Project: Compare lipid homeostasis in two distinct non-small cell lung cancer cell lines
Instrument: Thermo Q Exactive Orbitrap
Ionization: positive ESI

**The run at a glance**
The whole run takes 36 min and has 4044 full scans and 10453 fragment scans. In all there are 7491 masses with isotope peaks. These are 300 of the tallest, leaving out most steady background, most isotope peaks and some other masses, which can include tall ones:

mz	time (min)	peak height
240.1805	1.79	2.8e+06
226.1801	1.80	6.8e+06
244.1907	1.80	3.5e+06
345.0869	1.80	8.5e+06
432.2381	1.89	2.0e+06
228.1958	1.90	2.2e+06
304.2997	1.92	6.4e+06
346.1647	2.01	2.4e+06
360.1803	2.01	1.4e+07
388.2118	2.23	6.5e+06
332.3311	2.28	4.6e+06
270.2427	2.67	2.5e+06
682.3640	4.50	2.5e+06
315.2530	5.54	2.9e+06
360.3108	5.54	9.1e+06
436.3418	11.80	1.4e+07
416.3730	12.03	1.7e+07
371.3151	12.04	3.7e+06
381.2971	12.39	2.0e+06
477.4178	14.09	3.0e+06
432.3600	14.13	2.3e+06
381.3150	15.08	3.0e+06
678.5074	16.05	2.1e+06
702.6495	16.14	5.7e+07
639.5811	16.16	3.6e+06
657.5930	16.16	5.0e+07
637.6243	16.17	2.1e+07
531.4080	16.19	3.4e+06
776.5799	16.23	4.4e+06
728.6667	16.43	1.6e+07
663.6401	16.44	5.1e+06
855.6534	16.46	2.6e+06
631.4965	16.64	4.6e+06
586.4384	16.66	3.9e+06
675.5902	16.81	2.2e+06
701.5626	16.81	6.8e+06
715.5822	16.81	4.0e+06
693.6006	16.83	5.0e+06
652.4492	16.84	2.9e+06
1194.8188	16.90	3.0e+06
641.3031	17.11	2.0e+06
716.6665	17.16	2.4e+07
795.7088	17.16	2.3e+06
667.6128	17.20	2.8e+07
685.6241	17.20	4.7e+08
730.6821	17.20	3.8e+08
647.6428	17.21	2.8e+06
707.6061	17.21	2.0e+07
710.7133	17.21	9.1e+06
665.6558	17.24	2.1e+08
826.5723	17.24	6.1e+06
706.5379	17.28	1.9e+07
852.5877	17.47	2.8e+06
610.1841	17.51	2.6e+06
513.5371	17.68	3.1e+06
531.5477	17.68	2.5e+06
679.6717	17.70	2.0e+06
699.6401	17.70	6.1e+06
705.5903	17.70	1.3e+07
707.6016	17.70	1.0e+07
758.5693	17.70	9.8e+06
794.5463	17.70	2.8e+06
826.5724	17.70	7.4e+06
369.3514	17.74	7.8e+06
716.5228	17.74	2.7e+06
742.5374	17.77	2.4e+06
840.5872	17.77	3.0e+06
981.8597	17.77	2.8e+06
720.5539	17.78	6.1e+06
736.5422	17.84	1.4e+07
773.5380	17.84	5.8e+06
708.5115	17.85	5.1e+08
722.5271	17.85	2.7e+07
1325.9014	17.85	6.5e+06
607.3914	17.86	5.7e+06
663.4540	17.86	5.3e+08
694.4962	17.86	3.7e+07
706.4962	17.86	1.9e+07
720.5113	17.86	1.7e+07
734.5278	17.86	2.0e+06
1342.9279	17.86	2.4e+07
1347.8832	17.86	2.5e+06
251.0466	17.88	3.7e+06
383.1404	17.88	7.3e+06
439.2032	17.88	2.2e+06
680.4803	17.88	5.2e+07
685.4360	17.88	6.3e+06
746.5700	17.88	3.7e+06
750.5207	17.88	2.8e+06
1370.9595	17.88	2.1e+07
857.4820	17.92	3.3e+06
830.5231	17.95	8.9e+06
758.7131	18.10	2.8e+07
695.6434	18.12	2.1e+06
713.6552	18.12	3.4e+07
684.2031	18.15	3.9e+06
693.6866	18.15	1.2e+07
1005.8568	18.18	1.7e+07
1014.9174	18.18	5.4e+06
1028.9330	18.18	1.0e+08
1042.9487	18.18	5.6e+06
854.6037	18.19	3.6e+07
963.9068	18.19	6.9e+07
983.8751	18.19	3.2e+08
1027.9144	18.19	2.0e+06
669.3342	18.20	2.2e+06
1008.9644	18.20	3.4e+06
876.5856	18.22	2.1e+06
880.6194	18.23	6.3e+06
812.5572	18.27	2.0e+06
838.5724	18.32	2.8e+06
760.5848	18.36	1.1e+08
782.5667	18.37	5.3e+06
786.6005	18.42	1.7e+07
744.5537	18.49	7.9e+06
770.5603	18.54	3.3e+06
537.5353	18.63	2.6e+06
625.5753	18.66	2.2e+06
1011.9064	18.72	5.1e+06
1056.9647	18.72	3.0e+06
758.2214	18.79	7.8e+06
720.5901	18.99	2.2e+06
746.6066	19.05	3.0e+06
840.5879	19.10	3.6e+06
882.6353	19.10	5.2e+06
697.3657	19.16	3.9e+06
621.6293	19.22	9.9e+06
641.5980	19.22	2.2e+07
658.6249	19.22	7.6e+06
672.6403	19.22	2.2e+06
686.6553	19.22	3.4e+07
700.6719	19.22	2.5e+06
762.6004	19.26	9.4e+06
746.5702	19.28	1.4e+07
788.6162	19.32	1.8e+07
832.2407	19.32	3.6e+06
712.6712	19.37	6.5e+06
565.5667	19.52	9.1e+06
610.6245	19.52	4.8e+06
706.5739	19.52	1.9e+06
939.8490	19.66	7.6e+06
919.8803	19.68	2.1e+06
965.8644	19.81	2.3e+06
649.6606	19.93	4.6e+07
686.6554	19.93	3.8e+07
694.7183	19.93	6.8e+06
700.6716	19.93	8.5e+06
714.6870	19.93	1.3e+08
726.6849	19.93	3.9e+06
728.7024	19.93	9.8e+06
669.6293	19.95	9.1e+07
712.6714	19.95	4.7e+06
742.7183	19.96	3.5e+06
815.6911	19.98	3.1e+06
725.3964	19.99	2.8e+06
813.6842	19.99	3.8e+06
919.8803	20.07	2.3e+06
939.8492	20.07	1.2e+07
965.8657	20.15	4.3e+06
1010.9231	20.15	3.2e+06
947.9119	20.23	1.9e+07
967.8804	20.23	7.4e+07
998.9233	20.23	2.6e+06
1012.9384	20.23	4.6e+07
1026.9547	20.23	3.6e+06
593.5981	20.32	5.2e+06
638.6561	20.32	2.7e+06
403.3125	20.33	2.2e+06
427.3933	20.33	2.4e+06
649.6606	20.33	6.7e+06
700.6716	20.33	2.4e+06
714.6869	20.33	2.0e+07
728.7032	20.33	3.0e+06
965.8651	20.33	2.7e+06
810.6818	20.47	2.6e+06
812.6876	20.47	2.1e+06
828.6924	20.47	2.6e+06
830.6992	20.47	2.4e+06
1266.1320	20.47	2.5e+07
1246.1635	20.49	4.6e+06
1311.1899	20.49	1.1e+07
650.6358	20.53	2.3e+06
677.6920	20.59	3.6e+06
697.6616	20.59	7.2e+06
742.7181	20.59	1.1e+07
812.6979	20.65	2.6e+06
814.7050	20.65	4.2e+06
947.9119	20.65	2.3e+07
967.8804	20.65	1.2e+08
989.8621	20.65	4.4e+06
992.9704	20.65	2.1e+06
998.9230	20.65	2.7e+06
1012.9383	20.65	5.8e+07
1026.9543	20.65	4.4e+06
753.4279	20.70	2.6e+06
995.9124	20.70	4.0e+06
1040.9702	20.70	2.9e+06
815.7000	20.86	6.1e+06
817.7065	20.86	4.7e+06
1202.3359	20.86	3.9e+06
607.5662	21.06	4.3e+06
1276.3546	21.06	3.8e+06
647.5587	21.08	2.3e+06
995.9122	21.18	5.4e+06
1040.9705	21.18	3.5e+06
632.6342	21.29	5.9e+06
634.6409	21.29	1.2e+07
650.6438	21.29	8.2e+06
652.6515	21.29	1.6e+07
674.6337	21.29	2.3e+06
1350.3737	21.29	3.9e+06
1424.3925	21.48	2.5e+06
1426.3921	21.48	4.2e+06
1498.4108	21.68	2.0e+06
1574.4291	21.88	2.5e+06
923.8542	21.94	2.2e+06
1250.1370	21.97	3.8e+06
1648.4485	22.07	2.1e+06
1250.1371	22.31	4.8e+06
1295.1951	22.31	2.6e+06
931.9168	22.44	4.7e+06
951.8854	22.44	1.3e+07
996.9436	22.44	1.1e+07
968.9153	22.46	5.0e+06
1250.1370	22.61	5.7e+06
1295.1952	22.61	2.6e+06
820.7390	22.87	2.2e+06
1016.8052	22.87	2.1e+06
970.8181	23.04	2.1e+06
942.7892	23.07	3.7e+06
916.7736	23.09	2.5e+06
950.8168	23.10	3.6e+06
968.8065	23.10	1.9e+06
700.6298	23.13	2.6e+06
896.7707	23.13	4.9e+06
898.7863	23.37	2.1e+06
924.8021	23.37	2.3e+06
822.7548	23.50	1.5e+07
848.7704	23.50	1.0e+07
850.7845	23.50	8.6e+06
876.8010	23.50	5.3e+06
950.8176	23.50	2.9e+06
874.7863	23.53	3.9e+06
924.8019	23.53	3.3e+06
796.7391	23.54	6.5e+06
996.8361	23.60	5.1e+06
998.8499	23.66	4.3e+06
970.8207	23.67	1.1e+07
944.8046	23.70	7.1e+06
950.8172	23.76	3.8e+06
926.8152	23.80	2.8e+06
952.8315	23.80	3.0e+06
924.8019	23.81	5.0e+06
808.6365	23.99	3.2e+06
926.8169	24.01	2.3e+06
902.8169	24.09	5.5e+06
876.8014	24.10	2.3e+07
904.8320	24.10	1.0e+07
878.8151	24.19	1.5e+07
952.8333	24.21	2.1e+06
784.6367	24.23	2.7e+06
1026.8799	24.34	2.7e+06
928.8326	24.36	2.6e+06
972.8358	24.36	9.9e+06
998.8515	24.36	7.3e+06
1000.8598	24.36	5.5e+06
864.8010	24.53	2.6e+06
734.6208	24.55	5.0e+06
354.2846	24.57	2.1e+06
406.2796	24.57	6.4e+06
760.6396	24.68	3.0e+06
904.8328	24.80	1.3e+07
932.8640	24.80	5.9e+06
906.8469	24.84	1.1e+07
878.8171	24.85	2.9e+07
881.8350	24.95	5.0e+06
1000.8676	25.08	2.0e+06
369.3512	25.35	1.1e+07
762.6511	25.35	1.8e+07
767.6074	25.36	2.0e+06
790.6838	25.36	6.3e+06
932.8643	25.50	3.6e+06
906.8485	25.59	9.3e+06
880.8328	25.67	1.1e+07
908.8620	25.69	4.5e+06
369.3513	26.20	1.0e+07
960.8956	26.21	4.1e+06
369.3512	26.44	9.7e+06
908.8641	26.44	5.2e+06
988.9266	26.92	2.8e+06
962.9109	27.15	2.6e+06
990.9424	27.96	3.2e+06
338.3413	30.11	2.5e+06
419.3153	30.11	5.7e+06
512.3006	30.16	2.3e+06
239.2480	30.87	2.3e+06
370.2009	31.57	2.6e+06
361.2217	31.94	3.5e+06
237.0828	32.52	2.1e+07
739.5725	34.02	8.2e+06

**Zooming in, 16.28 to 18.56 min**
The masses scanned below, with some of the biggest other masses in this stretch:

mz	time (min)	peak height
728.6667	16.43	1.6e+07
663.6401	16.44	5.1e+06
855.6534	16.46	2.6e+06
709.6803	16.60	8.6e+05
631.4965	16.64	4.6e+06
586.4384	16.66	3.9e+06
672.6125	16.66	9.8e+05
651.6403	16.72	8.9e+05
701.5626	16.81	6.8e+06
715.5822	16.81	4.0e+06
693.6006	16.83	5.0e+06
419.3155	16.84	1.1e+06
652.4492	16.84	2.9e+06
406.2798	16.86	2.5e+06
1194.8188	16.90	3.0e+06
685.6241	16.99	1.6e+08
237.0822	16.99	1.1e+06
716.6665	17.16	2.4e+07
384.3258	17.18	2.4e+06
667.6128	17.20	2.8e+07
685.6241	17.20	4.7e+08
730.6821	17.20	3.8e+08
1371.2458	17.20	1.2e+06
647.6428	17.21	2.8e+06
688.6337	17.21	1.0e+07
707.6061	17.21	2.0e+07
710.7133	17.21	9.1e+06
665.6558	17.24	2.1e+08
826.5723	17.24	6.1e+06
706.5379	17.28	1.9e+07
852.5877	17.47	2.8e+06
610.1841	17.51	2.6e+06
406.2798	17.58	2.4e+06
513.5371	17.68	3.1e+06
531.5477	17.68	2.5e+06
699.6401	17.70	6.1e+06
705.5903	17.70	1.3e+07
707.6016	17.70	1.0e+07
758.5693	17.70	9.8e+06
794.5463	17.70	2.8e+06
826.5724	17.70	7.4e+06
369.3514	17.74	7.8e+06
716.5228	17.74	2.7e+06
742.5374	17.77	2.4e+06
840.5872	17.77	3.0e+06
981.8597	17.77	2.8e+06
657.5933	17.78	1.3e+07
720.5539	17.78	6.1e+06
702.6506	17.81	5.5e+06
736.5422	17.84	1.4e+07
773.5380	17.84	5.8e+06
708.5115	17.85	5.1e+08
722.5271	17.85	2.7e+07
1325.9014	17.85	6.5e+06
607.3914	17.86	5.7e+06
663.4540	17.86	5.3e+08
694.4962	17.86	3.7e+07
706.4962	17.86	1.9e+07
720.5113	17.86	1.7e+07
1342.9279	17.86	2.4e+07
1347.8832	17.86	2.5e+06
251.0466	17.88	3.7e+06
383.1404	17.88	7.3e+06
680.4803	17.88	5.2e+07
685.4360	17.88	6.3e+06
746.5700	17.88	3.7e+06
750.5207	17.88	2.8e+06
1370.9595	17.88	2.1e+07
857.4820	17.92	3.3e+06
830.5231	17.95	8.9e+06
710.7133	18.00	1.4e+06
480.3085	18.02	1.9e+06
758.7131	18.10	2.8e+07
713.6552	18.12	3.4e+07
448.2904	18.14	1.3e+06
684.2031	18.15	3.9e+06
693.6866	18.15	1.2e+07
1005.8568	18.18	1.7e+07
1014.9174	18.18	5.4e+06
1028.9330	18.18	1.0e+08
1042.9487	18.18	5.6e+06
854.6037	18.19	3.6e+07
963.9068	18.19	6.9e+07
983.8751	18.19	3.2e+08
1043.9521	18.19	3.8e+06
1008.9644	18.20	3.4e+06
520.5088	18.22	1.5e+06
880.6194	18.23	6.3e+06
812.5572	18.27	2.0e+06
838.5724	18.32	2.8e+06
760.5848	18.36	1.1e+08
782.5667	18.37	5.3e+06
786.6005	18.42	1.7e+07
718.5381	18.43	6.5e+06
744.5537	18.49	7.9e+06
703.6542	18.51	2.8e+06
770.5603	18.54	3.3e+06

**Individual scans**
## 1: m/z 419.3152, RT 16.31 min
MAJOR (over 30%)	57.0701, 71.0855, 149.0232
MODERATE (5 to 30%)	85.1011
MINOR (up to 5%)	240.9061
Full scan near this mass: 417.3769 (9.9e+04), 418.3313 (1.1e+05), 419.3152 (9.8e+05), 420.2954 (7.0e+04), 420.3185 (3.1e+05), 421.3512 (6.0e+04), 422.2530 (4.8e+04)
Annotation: Precursor ion composition C26H43O4+; no structure assigned.
Peak assignments:
149.0232 = C8H5O3+
85.1011 = C6H13+
71.0855 = C5H11+
57.0701 = C4H9+

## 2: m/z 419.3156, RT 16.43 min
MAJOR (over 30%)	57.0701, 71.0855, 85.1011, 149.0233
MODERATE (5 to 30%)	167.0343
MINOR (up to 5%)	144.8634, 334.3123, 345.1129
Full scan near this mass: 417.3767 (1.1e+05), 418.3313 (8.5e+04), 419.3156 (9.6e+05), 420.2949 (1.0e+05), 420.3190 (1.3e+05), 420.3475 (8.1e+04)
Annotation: Precursor ion composition C26H43O4+; no structure assigned.
Peak assignments:
167.0343 = C8H7O4+
149.0233 = C8H5O3+
85.1011 = C6H13+
71.0855 = C5H11+
57.0701 = C4H9+

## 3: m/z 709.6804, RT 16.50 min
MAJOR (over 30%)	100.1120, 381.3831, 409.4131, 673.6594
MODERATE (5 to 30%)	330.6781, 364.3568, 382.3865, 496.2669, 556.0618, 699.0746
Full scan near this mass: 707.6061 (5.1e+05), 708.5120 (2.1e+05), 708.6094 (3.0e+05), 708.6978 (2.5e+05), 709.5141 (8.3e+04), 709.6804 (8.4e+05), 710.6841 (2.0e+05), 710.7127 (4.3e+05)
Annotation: Likely formula C44H88N2O4 ([M+H]+, ion C44H89N2O4+). Likely class: Fatty Acyls.
Peak assignments:
673.6594 = C44H85N2O2+ (loss of 2 H2O)
381.3831 = C24H49N2O+
364.3568 = C24H46NO+
100.1120 = C6H14N+

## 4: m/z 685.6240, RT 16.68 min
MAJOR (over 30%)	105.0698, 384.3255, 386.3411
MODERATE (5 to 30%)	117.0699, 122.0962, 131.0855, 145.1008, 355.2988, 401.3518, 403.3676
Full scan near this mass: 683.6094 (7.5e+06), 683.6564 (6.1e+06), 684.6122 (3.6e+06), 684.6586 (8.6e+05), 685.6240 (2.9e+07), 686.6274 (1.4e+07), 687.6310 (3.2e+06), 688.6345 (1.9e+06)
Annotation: Tentative composition C44H81N2O3+.
Peak assignments:
403.3676 = C26H47N2O+
401.3518 = C26H45N2O+
386.3411 = C26H44NO+
384.3255 = C26H42NO+
355.2988 = C25H39O+
145.1008 = C11H13+
131.0855 = C10H11+
122.0962 = C8H12N+
117.0699 = C9H9+
105.0698 = C8H9+
Possible structures for C44H80N2O3 [M+H]+ (probability):
0.15 CCCCCCCCCCCCCCCCCC(=O)NCc1cccc(CNC(=O)CCCCCCCCCCC(O)CCCCCC)c1
0.04 CCCCCCCCCCCCCCCCCC(=O)NCc1ccc(CNC(=O)CCCCCCCCCCC(O)CCCCCC)cc1 (in silico)
0.81 not listed

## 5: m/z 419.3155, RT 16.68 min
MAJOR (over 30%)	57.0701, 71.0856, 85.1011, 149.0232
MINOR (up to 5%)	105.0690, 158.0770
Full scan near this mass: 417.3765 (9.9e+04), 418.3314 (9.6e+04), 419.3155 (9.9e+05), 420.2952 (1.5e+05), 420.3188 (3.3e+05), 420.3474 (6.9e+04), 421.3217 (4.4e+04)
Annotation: C26H43O4+ fits the precursor's mass; [M+H]+ of C26H42O4. Structure not assigned.
Peak assignments:
149.0232 = C8H5O3+
105.0690 = C8H9+
85.1011 = C6H13+
71.0856 = C5H11+
57.0701 = C4H9+

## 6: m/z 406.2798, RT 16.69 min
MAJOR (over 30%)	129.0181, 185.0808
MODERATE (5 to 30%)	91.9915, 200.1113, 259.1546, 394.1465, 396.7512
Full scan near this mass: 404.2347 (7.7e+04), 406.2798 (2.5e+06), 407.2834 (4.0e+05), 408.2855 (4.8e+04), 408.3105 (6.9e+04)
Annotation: Likely formula C20H36O7 ([M+NH4]+, ion C20H40NO7+). Likely class: Carboxylic acids and derivatives.
Peak assignments:
259.1546 = C13H23O5+
185.0808 = C9H13O4+
129.0181 = C5H5O4+
Possible structures for C20H36O7 [M+NH4]+ (probability):
0.28 CCCCCCOC(=O)C(O)(CC(=O)OCCCC)CC(=O)OCCCC
0.15 CCCCCCOC(=O)CC(O)(CC(=O)OCCCC)C(=O)OCCCC (in silico)
0.04 tributyl 2-ethoxypropane-1,2,3-tricarboxylate, CCCCOC(=O)CC(CC(=O)OCCCC)(OCC)C(=O)OCCCC
0.53 not listed

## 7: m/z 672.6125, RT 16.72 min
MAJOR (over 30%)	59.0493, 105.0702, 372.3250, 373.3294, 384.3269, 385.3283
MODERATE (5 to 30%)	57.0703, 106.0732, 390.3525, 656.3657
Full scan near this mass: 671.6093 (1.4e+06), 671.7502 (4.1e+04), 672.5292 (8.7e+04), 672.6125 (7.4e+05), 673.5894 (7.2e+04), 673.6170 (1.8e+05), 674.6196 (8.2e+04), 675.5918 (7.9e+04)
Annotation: Small ions: 105.0702 C8H9+, 59.0493 C3H7O+, 57.0703 C4H9+. Formula candidates: C40H82NO6+, score 0.25. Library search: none.

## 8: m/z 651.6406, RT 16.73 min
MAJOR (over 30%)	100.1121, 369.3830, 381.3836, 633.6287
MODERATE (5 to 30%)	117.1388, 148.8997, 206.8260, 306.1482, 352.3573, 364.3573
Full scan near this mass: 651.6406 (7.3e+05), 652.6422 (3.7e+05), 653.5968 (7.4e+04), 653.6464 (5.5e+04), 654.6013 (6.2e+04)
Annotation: Best formula C41H82N2O3 as [M+H]+; not identified further.
Peak assignments:
633.6287 = C41H81N2O2+ (loss of H2O)
381.3836 = C24H49N2O+
369.3830 = C23H49N2O+
364.3573 = C24H46NO+
352.3573 = C23H46NO+
117.1388 = C6H17N2+
100.1121 = C6H14N+

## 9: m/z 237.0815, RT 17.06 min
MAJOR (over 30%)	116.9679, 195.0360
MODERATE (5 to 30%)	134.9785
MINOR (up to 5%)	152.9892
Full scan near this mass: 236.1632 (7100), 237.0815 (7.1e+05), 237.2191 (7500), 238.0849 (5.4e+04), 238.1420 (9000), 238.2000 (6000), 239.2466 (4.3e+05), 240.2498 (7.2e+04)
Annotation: Reads as inorganic or metal-containing ion.

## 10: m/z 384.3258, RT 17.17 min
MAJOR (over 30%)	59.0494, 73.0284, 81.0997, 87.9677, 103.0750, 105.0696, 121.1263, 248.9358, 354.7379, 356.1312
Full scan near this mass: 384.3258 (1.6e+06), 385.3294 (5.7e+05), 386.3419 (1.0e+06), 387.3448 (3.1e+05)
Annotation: Tentative composition C26H42NO+. Much of the strong signal is not assigned to this ion.

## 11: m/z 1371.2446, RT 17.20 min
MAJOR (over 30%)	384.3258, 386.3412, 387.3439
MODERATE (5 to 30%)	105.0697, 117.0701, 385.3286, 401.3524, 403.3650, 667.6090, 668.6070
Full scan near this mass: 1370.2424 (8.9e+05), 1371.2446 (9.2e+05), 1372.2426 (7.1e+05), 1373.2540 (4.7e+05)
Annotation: Small ions: 117.0701 C9H9+, 105.0697 C8H9+. No confident formula. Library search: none.

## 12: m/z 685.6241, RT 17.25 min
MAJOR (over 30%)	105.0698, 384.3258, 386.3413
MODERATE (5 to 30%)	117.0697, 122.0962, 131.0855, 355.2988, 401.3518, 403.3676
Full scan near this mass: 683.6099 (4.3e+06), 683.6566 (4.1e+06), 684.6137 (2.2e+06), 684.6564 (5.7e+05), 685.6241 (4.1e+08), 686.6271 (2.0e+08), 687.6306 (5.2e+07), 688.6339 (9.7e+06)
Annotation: Tentative composition C44H81N2O3+.
Peak assignments:
403.3676 = C26H47N2O+
401.3518 = C26H45N2O+
386.3413 = C26H44NO+
384.3258 = C26H42NO+
355.2988 = C25H39O+
131.0855 = C10H11+
122.0962 = C8H12N+
117.0697 = C9H9+
105.0698 = C8H9+
Possible structures for C44H80N2O3 [M+H]+ (probability):
0.15 CCCCCCCCCCCCCCCCCC(=O)NCc1cccc(CNC(=O)CCCCCCCCCCC(O)CCCCCC)c1
0.04 CCCCCCCCCCCCCCCCCC(=O)NCc1ccc(CNC(=O)CCCCCCCCCCC(O)CCCCCC)cc1 (in silico)
0.81 not listed

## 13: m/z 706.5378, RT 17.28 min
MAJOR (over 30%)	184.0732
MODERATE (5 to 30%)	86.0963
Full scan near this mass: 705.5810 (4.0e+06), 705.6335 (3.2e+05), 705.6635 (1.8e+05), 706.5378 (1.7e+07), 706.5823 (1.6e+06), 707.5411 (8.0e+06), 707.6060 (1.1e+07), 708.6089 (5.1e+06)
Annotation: Level 3: PC 30:0 | C38H76NO8P | [M+H]+.
Peak assignments:
184.0732 = C5H15NO4P+
86.0963 = C5H12N+

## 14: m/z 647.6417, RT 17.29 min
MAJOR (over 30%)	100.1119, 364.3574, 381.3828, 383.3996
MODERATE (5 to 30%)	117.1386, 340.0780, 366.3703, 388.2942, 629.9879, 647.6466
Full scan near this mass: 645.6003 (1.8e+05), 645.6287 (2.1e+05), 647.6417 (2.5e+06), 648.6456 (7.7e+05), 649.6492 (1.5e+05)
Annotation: Likely formula C42H82N2O2 ([M+H]+, ion C42H83N2O2+). Likely class: Fatty Acyls.
Peak assignments:
647.6466 = precursor
383.3996 = C24H51N2O+
381.3828 = C24H49N2O+
364.3574 = C24H46NO+
117.1386 = C6H17N2+
100.1119 = C6H14N+
Possible structures for C42H82N2O2 [M+H]+ (probability):
0.20 CCCCCCCCC=CCCCCCCCC(=O)NCCCCC(C)NC(=O)CCCCCCCCCCCCCCCCC
0.13 CCCCCCCCC=CCCCCCCCC(=O)NCCCCCCNC(=O)CCCCCCCCCCCCCCCCC (in silico)
0.67 not listed

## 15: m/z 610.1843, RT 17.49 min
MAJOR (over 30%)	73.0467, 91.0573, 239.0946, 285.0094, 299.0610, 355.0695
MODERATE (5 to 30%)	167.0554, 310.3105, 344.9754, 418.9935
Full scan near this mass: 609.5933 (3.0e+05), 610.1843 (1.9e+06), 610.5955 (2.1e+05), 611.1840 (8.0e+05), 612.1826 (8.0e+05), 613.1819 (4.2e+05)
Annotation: Reads as siloxane background ion.

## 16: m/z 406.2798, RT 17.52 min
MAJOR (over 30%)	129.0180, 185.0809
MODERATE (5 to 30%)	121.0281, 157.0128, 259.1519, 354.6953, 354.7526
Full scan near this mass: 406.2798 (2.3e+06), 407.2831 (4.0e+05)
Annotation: Likely formula C20H36O7 ([M+NH4]+, ion C20H40NO7+). Likely class: Carboxylic acids and derivatives.
Peak assignments:
185.0809 = C9H13O4+
157.0128 = C6H5O5+
129.0180 = C5H5O4+
121.0281 = C7H5O2+
Possible structures for C20H36O7 [M+NH4]+ (probability):
0.28 CCCCCCOC(=O)C(O)(CC(=O)OCCCC)CC(=O)OCCCC
0.15 CCCCCCOC(=O)CC(O)(CC(=O)OCCCC)C(=O)OCCCC (in silico)
0.04 tributyl 2-ethoxypropane-1,2,3-tricarboxylate, CCCCOC(=O)CC(CC(=O)OCCCC)(OCC)C(=O)OCCCC
0.53 not listed

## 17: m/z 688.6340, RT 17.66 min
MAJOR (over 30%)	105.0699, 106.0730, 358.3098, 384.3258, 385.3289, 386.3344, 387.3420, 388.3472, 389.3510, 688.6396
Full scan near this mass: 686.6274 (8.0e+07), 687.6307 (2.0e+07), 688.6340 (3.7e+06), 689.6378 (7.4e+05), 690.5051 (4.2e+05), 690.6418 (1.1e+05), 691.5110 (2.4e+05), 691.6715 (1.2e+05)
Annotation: Small ions: 105.0699 C8H9+. No confident formula. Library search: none.

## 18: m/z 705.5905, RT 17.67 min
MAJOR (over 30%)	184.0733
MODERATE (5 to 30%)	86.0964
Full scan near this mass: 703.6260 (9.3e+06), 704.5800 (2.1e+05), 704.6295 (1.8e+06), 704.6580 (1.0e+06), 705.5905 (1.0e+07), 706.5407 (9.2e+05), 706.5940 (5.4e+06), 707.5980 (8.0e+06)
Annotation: Composition C39H82N2O6P+; not identified further. Likely class: Sphingolipids.
Peak assignments:
184.0733 = C5H15NO4P+
86.0964 = C5H12N+

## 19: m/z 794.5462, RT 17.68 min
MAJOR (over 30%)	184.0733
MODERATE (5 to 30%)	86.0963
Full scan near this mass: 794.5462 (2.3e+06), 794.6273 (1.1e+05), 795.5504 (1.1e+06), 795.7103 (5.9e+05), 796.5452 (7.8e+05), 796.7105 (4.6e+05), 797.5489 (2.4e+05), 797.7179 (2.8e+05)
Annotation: Tentative composition C43H82KNO7P+. This ion alone may not settle the call.
Peak assignments:
86.0963 = C5H12N+

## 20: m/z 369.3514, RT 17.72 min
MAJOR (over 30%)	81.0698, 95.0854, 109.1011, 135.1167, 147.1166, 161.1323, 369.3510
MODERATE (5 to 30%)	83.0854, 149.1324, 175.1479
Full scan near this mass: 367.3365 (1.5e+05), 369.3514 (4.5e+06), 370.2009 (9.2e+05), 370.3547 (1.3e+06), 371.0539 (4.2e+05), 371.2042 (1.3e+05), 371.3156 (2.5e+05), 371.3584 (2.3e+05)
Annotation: Composition C27H45+; not identified further. Likely class: Steroids and steroid derivatives.
Peak assignments:
369.3510 = precursor
175.1479 = C13H19+
161.1323 = C12H17+
149.1324 = C11H17+
147.1166 = C11H15+
135.1167 = C10H15+
109.1011 = C8H13+
95.0854 = C7H11+
83.0854 = C6H11+
81.0698 = C6H9+

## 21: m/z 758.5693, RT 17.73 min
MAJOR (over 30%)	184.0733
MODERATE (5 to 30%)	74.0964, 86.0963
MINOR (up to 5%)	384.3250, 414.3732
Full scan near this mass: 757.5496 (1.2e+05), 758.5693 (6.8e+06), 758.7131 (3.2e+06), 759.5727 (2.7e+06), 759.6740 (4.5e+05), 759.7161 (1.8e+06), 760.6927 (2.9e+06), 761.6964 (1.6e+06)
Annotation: [M+H]+ of PC 34:2, C42H80NO8P (rule-based lipid annotation).
Peak assignments:
414.3732 = C28H48NO+
384.3250 = C26H42NO+
184.0733 = C5H15NO4P+
86.0963 = C5H12N+
74.0964 = C4H12N+

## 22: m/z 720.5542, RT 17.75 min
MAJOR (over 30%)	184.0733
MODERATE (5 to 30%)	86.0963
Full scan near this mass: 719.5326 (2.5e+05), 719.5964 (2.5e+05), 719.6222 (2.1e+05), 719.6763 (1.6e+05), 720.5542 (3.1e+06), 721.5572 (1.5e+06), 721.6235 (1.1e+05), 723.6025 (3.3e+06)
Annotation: Composition C39H79NO8P+; not identified further. Likely class: Glycerophospholipids.
Peak assignments:
184.0733 = C5H15NO4P+
86.0963 = C5H12N+

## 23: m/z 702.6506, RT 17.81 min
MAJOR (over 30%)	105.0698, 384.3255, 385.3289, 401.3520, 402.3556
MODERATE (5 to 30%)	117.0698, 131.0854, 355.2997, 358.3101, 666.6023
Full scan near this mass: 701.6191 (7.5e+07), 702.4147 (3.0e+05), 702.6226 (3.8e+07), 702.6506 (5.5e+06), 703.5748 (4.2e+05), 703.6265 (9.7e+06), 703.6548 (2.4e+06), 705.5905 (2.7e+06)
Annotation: Tentative composition C44H84N3O3+. This ion alone may not settle the call. The spectrum may be mixed.
Peak assignments:
401.3520 = C26H45N2O+
384.3255 = C26H42NO+
358.3101 = C24H40NO+
355.2997 = C25H39O+
131.0854 = C10H11+
117.0698 = C9H9+
105.0698 = C8H9+

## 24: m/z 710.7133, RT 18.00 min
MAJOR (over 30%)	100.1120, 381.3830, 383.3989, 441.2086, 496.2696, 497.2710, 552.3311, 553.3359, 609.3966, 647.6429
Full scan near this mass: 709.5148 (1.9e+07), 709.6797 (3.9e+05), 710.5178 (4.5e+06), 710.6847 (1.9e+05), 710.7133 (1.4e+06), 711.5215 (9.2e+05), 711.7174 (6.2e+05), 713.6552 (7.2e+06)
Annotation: Tentative composition C44H92N3O3+. This ion alone may not settle the call. The spectrum may be mixed.

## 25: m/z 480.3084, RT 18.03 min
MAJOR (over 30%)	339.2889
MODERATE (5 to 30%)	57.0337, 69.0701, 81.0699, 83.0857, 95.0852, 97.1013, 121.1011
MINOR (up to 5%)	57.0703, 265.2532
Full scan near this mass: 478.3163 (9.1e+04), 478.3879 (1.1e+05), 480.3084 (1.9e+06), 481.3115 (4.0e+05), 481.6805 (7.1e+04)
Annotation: Lipid: LPE 18:1 (C23H46NO7P, [M+H]+).
Peak assignments:
339.2889 = C21H39O3+
265.2532 = C18H33O+
121.1011 = C9H13+
97.1013 = C7H13+
95.0852 = C7H11+
83.0857 = C6H11+
81.0699 = C6H9+
69.0701 = C5H9+
57.0703 = C4H9+
57.0337 = C3H5O+

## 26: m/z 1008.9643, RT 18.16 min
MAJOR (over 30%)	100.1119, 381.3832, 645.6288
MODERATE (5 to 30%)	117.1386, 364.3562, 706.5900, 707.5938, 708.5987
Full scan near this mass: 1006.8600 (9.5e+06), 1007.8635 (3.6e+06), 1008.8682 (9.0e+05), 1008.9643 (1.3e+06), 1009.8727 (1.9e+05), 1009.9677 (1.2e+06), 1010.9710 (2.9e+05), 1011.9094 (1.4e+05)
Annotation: Small ions: 117.1386 C6H17N2+, 100.1119 C6H14N+. No confident formula. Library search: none.

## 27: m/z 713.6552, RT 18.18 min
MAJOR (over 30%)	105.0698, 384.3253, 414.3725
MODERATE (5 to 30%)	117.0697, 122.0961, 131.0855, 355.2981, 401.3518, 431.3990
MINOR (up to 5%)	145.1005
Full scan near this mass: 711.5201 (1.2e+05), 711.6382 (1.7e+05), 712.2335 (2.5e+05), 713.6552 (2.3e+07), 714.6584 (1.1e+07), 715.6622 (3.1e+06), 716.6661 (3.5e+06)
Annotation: Best formula C46H84N2O3 as [M+H]+; not identified further.
Peak assignments:
431.3990 = C28H51N2O+
414.3725 = C28H48NO+
401.3518 = C26H45N2O+
384.3253 = C26H42NO+
355.2981 = C25H39O+
145.1005 = C11H13+
131.0855 = C10H11+
122.0961 = C8H12N+
117.0697 = C9H9+
105.0698 = C8H9+

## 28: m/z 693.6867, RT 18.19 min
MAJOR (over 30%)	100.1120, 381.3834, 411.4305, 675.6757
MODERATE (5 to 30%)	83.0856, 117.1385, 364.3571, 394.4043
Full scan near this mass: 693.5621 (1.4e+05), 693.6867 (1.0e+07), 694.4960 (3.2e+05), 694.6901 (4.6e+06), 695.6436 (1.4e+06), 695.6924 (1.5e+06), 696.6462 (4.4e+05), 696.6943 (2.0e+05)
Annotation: Tentative composition C44H89N2O3+.
Peak assignments:
675.6757 = C44H87N2O2+ (loss of H2O)
411.4305 = C26H55N2O+
394.4043 = C26H52NO+
381.3834 = C24H49N2O+
364.3571 = C24H46NO+
117.1385 = C6H17N2+
100.1120 = C6H14N+
83.0856 = C6H11+

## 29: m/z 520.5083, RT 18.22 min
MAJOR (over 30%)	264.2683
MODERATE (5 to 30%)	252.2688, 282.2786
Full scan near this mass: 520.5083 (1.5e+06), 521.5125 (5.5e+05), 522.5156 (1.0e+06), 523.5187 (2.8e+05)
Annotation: Lipid: Cer 18:1;O2/16:0 (C34H67NO3, [M+H-H2O]+).
Peak assignments:
282.2786 = C18H36NO+
264.2683 = C18H34N+
252.2688 = C17H34N+

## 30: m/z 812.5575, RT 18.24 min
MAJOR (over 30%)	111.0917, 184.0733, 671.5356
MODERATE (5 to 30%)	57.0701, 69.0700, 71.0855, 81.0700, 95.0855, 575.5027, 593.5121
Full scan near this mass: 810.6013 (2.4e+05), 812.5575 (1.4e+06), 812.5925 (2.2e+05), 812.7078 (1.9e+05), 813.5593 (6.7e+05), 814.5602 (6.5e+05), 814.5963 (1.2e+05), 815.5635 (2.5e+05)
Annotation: Small ions: 111.0917 C6H11N2+, 95.0855 C7H11+, 81.0700 C6H9+, 71.0855 C5H11+, 69.0700 C5H9+, 57.0701 C4H9+. No confident formula. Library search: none.

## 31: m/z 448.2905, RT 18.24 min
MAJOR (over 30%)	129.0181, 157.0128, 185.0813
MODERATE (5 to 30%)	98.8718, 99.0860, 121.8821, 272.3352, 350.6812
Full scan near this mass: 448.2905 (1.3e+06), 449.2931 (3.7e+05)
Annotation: Tentative composition C22H42NO8+. This scan alone may not settle the call.
Peak assignments:
185.0813 = C9H13O4+
157.0128 = C6H5O5+
129.0181 = C5H5O4+
Possible structures for C22H38O8 [M+NH4]+ (probability):
0.07 2-(2-acetyloxy-2-oxoethyl)-2-tetradecoxybutanedioic acid, CCCCCCCCCCCCCCOC(CC(=O)O)(CC(=O)OC(C)=O)C(=O)O
0.04 2-(2-hexadecanoyloxy-2-oxoethyl)-2-hydroxybutanedioic acid, CCCCCCCCCCCCCCCC(=O)OC(=O)CC(O)(CC(=O)O)C(=O)O
0.89 not listed

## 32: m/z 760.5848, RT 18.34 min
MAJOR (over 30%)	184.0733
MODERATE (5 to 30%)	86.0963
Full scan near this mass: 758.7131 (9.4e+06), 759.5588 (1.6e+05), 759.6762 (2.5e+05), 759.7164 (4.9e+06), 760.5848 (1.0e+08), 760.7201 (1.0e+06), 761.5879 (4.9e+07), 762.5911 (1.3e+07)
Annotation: Likely formula C42H82NO8P ([M+H]+, ion C42H83NO8P+). Likely class: Glycerophospholipids.
Peak assignments:
184.0733 = C5H15NO4P+
86.0963 = C5H12N+

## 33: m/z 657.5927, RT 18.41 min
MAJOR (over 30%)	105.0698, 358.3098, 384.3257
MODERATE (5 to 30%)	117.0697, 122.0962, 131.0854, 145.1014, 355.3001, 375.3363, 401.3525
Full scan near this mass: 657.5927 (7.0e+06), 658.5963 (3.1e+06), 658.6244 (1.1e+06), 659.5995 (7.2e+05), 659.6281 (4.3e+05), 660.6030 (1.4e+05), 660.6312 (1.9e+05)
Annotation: Tentative composition C42H77N2O3+.
Peak assignments:
401.3525 = C26H45N2O+
384.3257 = C26H42NO+
375.3363 = C24H43N2O+
358.3098 = C24H40NO+
355.3001 = C25H39O+
145.1014 = C11H13+
131.0854 = C10H11+
122.0962 = C8H12N+
117.0697 = C9H9+
105.0698 = C8H9+

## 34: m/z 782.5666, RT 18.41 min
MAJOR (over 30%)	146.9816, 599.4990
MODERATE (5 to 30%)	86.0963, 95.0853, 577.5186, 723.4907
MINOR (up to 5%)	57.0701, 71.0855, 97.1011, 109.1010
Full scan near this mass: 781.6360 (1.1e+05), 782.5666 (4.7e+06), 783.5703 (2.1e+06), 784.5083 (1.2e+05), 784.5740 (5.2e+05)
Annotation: Elutes with scan 32, and the two masses fit one molecule, C42H82NO8P, as [M+H]+ there and [M+Na]+ here. Lipid PC 34:1 (C42H82NO8P, [M+Na]+); chains and positions are not fixed.
Peak assignments:
723.4907 = C39H73NaO8P+ (loss of C3H9N)
599.4990 = C37H68NaO4+
577.5186 = C37H69O4+
146.9816 = C2H5NaO4P+
109.1010 = C8H13+
97.1011 = C7H13+
95.0853 = C7H11+
86.0963 = C5H12N+
71.0855 = C5H11+
57.0701 = C4H9+

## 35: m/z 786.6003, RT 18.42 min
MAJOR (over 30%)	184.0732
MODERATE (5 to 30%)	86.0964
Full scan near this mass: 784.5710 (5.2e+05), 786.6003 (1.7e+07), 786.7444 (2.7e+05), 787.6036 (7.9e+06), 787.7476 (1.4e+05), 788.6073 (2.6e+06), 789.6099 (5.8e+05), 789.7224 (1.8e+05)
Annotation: Composition C44H85NO8P+; not identified further. Likely class: Glycerophospholipids.
Peak assignments:
184.0732 = C5H15NO4P+
86.0964 = C5H12N+

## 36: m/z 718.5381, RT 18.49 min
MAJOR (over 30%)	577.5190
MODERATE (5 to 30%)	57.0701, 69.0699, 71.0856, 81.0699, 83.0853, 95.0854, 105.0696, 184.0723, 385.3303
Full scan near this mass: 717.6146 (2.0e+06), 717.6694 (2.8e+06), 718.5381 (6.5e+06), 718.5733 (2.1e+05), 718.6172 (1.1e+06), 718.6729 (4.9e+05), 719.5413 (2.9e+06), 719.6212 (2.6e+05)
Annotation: Composition C39H77NO8P+; not identified further. Likely class: Glycerophospholipids.
Peak assignments:
577.5190 = C37H69O4+
385.3303 = C23H45O4+
184.0723 = C5H15NO4P+
105.0696 = C8H9+
95.0854 = C7H11+
83.0853 = C6H11+
81.0699 = C6H9+
71.0856 = C5H11+
69.0699 = C5H9+
57.0701 = C4H9+

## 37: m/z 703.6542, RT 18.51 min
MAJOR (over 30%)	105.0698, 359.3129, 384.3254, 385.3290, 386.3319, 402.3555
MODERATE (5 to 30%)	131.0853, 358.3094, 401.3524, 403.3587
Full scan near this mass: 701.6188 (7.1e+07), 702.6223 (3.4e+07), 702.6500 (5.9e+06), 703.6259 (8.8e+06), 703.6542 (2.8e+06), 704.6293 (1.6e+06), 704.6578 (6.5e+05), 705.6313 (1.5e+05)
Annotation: Small ions: 131.0853 C10H11+, 105.0698 C8H9+. No confident formula. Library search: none. The spectrum may be mixed.

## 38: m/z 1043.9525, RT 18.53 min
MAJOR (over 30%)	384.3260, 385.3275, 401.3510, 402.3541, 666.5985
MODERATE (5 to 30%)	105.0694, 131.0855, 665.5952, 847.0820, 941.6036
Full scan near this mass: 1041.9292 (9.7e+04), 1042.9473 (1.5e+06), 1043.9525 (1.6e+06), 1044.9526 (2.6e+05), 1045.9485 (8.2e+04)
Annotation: Small ions: 131.0855 C10H11+, 105.0694 C8H9+. No confident formula. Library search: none.

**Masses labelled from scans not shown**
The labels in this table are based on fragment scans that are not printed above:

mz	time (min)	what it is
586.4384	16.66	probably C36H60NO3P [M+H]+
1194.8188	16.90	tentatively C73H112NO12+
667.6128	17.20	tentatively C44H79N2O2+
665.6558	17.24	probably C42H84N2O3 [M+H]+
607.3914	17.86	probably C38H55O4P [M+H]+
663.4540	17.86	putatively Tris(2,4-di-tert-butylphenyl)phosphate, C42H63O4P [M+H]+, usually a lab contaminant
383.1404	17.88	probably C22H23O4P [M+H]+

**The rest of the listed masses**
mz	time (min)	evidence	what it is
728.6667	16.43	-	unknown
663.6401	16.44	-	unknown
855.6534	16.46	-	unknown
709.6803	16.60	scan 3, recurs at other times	probably C44H88N2O4 [M+H]+ (perhaps background, or a peak's tail)
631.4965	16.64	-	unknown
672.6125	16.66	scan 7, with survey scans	probably an isotope peak of 671.6090
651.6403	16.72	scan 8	probably C41H82N2O3 [M+H]+
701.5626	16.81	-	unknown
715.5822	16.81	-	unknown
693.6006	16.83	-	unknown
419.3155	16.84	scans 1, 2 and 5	probably C26H42O4 [M+H]+
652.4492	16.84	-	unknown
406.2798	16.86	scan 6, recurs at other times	probably C20H36O7 [M+NH4]+ (perhaps background, or a peak's tail)
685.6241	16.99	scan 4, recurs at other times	tentatively C44H81N2O3+ (perhaps background, or a peak's tail)
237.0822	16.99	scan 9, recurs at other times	probably an inorganic or metal-containing ion (perhaps background, or a peak's tail)
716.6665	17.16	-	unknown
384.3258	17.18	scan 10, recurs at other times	tentatively C26H42NO+ (the spectrum may be mixed) (perhaps background, or a peak's tail)
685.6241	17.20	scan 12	tentatively C44H81N2O3+
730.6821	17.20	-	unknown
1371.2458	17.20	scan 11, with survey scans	probably an isotope peak of 1370.2419
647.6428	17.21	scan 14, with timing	probably [M+H-H2O]+ of the molecule that gives 665.6558 (C42H84N2O3)
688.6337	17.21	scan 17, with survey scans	probably an isotope peak of 685.6241
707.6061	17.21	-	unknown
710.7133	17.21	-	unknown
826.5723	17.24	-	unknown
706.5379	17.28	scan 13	PC 30:0, C38H76NO8P [M+H]+
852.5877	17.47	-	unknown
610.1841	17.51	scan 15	probably a siloxane background ion
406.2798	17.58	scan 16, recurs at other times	probably C20H36O7 [M+NH4]+ (perhaps background, or a peak's tail)
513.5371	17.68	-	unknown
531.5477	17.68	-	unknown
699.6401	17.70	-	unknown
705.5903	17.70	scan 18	C39H82N2O6P+
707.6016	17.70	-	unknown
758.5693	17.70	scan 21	PC 34:2, C42H80NO8P [M+H]+
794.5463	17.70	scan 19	tentatively C43H82KNO7P+
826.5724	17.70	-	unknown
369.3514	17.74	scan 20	C27H45+
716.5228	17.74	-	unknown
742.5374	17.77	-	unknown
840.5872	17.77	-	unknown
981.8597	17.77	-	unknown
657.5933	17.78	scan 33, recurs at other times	tentatively C42H77N2O3+ (perhaps background, or a peak's tail)
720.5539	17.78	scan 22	C39H79NO8P+
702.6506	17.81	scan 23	tentatively C44H84N3O3+ (the spectrum may be mixed)
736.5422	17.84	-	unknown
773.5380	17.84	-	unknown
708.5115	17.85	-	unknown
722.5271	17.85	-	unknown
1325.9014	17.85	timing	probably [2M+H]+ of the molecule that gives 663.4540 (putatively Tris(2,4-di-tert-butylphenyl)phosphate), usually a lab contaminant
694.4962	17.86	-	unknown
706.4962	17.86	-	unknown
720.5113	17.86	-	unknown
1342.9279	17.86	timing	probably [2M+NH4]+ of the molecule that gives 663.4540 (putatively Tris(2,4-di-tert-butylphenyl)phosphate), usually a lab contaminant
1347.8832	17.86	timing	probably [2M+Na]+ of the molecule that gives 663.4540 (putatively Tris(2,4-di-tert-butylphenyl)phosphate), usually a lab contaminant
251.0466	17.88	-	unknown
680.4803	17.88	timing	probably [M+NH4]+ of the molecule that gives 663.4540 (putatively Tris(2,4-di-tert-butylphenyl)phosphate), usually a lab contaminant
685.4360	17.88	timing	probably [M+Na]+ of the molecule that gives 663.4540 (putatively Tris(2,4-di-tert-butylphenyl)phosphate), usually a lab contaminant
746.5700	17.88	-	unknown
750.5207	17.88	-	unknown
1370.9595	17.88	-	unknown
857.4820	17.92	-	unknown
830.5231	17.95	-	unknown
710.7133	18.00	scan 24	tentatively C44H92N3O3+ (the spectrum may be mixed)
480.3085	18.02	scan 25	LPE 18:1, C23H46NO7P [M+H]+
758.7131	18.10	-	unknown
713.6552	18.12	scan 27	probably C46H84N2O3 [M+H]+
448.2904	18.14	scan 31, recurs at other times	tentatively C22H42NO8+ (perhaps background, or a peak's tail)
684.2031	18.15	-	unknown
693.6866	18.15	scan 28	tentatively C44H89N2O3+
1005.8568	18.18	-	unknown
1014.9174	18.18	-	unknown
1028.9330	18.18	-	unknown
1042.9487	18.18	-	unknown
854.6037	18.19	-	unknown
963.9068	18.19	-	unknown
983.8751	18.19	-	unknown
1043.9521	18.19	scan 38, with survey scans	probably an isotope peak of 1042.9487
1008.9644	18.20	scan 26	unknown
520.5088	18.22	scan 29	Cer 18:1;O2/16:0, C34H67NO3 [M+H-H2O]+
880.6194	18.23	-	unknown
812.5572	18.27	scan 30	unknown
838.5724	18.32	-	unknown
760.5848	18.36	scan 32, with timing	probably [M+H]+ of the molecule that gives 782.5667 (PC 34:1)
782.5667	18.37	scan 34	PC 34:1, C42H82NO8P [M+Na]+
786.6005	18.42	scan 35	C44H85NO8P+
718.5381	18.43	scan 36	C39H77NO8P+
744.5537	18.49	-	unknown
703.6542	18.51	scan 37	unknown
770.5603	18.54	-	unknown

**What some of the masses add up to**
- At 17.24 min, 2 masses probably come from one molecule, C42H84N2O3: 665.6558 [M+H]+ and 647.6428 [M+H-H2O]+.
- At 17.86 min, 6 masses probably come from one molecule, putatively Tris(2,4-di-tert-butylphenyl)phosphate (C42H63O4P), usually a lab contaminant: 663.4540 [M+H]+, 685.4360 [M+Na]+, 680.4803 [M+NH4]+, 1325.9014 [2M+H]+, 1347.8832 [2M+Na]+ and 1342.9279 [2M+NH4]+.
- At 18.37 min, 2 masses probably come from one molecule, PC 34:1 (C42H82NO8P): 782.5667 [M+Na]+ and 760.5848 [M+H]+.